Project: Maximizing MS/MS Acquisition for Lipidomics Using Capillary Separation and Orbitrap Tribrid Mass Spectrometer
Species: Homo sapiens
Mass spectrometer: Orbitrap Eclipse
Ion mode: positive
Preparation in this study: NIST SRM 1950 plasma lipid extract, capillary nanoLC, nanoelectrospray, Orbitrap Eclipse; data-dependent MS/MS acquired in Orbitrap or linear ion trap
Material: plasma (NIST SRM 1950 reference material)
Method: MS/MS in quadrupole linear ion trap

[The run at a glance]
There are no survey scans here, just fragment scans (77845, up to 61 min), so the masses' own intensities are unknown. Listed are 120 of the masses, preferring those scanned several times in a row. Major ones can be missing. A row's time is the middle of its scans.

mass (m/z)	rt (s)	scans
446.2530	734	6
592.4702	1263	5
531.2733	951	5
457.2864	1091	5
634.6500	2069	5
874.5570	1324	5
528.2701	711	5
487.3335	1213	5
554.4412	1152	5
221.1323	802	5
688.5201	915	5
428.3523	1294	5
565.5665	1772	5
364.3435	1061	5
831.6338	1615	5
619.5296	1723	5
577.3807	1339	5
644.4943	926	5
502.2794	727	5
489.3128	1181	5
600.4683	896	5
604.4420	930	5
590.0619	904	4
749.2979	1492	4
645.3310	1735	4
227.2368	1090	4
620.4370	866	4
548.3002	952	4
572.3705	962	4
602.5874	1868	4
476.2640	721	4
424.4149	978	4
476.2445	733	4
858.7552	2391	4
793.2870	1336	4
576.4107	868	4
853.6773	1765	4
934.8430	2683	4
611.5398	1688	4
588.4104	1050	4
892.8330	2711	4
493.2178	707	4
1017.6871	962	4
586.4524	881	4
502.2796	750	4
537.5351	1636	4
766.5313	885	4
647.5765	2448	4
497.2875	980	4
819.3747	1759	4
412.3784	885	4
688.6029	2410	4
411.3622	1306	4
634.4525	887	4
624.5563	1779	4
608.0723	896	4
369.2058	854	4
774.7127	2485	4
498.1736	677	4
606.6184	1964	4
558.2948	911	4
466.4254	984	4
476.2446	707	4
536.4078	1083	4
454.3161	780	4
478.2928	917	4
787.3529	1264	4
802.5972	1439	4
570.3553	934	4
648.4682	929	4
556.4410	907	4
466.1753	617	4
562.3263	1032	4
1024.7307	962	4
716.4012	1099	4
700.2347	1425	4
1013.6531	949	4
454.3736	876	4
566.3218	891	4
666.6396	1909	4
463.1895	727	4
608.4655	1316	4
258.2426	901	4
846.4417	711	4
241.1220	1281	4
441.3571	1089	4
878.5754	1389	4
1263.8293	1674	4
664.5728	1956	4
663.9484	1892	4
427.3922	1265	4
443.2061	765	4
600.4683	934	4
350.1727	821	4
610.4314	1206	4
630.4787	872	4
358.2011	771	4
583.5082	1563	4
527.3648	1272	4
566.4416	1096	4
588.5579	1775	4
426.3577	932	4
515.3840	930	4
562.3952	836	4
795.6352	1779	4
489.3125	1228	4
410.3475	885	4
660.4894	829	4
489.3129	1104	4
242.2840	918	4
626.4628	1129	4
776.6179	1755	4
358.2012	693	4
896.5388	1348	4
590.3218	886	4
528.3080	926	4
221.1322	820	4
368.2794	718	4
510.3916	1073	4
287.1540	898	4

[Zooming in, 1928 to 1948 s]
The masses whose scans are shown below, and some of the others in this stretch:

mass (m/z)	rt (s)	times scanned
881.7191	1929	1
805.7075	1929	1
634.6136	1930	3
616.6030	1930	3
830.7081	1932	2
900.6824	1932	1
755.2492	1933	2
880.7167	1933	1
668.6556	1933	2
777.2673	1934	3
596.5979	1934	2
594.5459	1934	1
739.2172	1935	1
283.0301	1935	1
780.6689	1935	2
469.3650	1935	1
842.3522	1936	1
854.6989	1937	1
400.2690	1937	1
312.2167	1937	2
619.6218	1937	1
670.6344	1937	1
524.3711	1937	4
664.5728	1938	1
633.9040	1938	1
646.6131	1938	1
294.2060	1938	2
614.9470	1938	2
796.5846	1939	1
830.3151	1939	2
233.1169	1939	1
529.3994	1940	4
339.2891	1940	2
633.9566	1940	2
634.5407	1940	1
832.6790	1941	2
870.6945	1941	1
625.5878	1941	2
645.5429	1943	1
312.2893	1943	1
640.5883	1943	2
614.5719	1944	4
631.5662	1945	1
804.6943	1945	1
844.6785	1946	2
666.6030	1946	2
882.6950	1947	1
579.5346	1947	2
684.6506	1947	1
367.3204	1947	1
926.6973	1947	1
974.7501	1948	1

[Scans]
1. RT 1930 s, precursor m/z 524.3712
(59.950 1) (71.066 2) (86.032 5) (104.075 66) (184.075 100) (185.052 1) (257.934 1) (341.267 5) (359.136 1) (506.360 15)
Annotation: The ion is C26H55NO7P+. Class: Glycerophospholipids.
Peak formulas, by exact mass: 184.075: C12H10NO+; 341.267: C20H37O4+; 506.360: C26H53NO6P+

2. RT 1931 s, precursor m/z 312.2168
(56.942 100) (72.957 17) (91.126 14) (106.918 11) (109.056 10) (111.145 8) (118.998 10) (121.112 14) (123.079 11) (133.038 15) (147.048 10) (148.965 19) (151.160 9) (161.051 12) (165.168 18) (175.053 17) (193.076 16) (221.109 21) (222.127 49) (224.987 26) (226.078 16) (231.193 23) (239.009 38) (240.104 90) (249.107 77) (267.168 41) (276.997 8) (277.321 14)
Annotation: Ion formula probably C17H30NO4+. Much of the strong signal is not assigned to this ion.

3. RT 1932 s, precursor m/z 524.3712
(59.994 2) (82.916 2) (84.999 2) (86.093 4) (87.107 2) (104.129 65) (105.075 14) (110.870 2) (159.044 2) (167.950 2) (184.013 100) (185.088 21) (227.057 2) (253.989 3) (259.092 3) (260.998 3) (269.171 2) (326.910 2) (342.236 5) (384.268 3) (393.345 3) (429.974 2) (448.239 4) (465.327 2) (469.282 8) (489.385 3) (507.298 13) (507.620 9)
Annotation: Ion formula probably C26H55NO7P+.

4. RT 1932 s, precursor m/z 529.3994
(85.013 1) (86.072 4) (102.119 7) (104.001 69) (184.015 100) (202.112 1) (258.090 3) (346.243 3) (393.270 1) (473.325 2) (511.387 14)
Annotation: Ion formula probably C32H53N2O4+.
Peak formulas, by exact mass: 511.387: C32H51N2O3+

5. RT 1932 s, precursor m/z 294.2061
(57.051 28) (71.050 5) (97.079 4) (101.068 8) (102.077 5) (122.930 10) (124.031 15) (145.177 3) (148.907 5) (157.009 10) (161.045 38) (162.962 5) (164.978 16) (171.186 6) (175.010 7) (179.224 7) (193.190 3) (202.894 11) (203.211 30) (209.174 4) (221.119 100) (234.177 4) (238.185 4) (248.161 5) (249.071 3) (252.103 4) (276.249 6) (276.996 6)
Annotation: Ion formula probably C17H28NO3+.

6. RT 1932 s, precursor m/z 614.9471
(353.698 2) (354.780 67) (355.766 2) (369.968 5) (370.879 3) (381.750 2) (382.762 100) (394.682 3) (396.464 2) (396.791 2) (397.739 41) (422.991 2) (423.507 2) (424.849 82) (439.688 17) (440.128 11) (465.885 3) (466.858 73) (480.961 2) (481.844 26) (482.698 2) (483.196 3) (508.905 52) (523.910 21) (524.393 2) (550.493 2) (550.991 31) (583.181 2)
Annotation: Likely inorganic or metal-containing ion.

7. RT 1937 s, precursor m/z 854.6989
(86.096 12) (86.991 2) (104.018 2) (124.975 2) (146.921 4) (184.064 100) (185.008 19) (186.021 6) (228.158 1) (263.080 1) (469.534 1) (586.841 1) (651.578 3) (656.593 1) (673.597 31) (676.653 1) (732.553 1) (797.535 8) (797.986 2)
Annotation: Tentatively the lipid PC O-42:3 (C50H96NO7P, [M+H]+). This scan alone may not settle the call.
Peak formulas, by exact mass: 86.096: C5H12N+

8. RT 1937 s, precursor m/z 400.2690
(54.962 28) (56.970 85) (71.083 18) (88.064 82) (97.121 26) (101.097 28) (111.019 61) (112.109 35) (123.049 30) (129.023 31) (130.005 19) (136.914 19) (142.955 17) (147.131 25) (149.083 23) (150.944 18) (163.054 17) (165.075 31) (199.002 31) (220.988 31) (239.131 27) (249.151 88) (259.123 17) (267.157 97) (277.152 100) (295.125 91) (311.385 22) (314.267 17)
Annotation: Ion formula probably C21H38NO6+. Much of the strong signal is not assigned to this ion.

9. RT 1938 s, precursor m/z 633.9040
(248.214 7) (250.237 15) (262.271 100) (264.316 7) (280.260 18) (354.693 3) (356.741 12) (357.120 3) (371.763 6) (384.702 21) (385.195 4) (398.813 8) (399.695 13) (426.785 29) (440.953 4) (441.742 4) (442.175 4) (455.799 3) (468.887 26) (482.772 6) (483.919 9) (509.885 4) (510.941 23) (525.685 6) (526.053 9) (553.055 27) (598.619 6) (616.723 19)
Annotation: Likely inorganic or metal-containing ion.

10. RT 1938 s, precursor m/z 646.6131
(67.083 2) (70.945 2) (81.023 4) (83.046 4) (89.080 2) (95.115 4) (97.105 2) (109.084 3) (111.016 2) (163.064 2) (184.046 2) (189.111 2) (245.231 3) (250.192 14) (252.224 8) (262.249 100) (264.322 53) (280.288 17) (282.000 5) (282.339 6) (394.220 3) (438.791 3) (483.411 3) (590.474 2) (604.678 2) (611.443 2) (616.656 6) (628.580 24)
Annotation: Ion formula probably C42H80NO3+. Much of the strong signal is not assigned to this ion.

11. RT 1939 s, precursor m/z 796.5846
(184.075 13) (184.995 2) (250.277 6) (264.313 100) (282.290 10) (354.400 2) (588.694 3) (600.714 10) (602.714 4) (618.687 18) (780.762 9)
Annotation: Ion formula probably C45H83NO8P+. Much of the strong signal is not assigned to this ion.

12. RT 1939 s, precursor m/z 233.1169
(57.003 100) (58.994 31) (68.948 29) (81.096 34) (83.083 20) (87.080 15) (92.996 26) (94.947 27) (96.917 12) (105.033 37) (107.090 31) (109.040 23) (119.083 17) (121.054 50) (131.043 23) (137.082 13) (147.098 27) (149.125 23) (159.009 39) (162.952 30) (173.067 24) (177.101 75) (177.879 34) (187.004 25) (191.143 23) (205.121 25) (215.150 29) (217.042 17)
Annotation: Losses from the precursor: CO to 205.121. Formula: undetermined. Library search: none.

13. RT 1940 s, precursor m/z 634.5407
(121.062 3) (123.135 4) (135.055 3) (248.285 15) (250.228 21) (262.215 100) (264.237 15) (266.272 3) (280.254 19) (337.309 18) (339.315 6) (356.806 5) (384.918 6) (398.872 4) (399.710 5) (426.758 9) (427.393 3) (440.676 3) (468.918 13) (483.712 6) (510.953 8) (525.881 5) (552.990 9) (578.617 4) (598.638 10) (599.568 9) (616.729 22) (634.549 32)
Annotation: Ion formula probably C39H72NO5+.
Peak formulas, by exact mass: 262.215: C17H28NO+; 337.309: C22H41O2+

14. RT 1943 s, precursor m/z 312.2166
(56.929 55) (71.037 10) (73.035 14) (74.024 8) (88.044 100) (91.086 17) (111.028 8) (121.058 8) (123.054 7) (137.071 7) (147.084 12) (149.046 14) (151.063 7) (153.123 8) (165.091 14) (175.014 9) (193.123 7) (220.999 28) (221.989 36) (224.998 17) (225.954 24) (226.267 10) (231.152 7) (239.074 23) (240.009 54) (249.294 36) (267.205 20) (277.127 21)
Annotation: Ion formula probably C17H30NO4+.

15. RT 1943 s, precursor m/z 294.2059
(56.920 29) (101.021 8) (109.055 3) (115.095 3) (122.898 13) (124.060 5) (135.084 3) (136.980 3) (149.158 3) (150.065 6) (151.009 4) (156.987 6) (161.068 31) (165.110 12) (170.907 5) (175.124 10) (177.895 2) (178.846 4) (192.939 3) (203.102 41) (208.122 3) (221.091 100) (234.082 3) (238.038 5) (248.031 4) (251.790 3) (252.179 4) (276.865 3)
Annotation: Ion formula probably C17H28NO3+. This scan alone may not settle the call. Much of the strong signal is not assigned to this ion.

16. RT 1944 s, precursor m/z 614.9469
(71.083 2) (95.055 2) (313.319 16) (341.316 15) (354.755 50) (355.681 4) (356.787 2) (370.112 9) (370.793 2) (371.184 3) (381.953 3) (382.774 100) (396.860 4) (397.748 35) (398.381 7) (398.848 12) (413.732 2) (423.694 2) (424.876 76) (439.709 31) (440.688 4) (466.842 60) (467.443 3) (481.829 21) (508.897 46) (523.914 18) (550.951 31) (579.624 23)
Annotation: Likely inorganic or metal-containing ion.

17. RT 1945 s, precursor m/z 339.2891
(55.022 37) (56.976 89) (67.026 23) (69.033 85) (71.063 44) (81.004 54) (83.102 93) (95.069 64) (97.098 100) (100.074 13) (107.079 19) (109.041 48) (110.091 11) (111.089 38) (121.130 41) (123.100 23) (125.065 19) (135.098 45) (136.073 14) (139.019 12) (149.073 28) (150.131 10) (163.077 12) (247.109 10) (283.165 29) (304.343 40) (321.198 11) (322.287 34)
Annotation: Ion formula probably C21H39O3+. Much of the strong signal is not assigned to this ion.

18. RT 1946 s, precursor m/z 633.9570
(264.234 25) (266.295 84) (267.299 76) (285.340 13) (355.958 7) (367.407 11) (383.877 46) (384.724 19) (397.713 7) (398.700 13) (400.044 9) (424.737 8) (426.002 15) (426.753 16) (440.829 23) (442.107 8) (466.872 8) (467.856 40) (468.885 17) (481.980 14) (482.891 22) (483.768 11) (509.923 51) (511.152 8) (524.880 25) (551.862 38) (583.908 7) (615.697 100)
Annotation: Likely inorganic or metal-containing ion.

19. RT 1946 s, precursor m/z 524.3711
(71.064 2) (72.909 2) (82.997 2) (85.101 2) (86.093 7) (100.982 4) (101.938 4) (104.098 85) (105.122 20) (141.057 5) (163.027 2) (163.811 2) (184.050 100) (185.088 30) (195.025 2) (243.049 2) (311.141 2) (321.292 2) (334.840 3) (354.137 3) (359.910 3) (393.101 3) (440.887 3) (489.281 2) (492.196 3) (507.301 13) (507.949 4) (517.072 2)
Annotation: Ion formula probably C26H55NO7P+. This scan alone may not settle the call. Much of the strong signal is not assigned to this ion.

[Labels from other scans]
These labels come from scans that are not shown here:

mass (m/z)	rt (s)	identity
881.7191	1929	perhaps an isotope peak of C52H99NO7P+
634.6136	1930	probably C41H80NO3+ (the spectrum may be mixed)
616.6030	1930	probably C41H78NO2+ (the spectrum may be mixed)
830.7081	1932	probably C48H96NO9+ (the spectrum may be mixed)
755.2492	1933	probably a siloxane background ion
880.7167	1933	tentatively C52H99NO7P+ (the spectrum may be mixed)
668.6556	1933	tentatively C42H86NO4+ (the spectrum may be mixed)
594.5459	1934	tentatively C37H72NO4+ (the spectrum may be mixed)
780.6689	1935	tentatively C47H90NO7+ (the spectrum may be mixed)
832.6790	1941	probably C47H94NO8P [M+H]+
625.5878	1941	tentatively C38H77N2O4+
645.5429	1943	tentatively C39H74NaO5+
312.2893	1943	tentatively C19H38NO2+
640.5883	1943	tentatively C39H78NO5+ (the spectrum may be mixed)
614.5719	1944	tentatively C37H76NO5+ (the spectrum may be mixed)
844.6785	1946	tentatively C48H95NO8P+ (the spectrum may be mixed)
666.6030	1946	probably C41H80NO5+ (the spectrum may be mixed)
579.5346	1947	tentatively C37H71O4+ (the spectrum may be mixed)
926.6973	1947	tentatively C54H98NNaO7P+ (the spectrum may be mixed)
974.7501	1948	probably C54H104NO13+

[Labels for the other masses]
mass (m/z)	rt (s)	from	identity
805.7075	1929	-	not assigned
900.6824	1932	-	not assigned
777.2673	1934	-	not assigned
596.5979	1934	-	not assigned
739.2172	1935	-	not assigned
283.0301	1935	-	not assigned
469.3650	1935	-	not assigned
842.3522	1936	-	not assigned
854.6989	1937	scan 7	tentatively PC O-42:3, C50H96NO7P [M+H]+
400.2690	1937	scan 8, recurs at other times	tentatively C21H38NO6+ (the spectrum may be mixed) (perhaps background, or a peak's tail)
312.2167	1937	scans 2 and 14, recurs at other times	tentatively C17H30NO4+ (the spectrum may be mixed) (perhaps background, or a peak's tail)
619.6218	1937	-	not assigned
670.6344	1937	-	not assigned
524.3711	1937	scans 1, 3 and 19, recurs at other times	C26H55NO7P+ (perhaps background, or a peak's tail)
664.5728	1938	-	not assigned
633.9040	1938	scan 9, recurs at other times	probably an inorganic or metal-containing ion (perhaps background, or a peak's tail)
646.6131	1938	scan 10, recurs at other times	tentatively C42H80NO3+ (the spectrum may be mixed) (perhaps background, or a peak's tail)
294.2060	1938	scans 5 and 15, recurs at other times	tentatively C17H28NO3+ (perhaps background, or a peak's tail)
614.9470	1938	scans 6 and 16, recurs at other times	probably an inorganic or metal-containing ion (perhaps background, or a peak's tail)
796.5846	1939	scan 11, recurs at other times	tentatively C45H83NO8P+ (the spectrum may be mixed) (perhaps background, or a peak's tail)
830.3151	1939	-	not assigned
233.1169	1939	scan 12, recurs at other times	not assigned (perhaps background, or a peak's tail)
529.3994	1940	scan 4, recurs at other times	tentatively C32H53N2O4+ (perhaps background, or a peak's tail)
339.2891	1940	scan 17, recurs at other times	tentatively C21H39O3+ (the spectrum may be mixed) (perhaps background, or a peak's tail)
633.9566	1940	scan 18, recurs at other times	probably an inorganic or metal-containing ion (perhaps background, or a peak's tail)
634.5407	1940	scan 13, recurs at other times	tentatively C39H72NO5+ (perhaps background, or a peak's tail)
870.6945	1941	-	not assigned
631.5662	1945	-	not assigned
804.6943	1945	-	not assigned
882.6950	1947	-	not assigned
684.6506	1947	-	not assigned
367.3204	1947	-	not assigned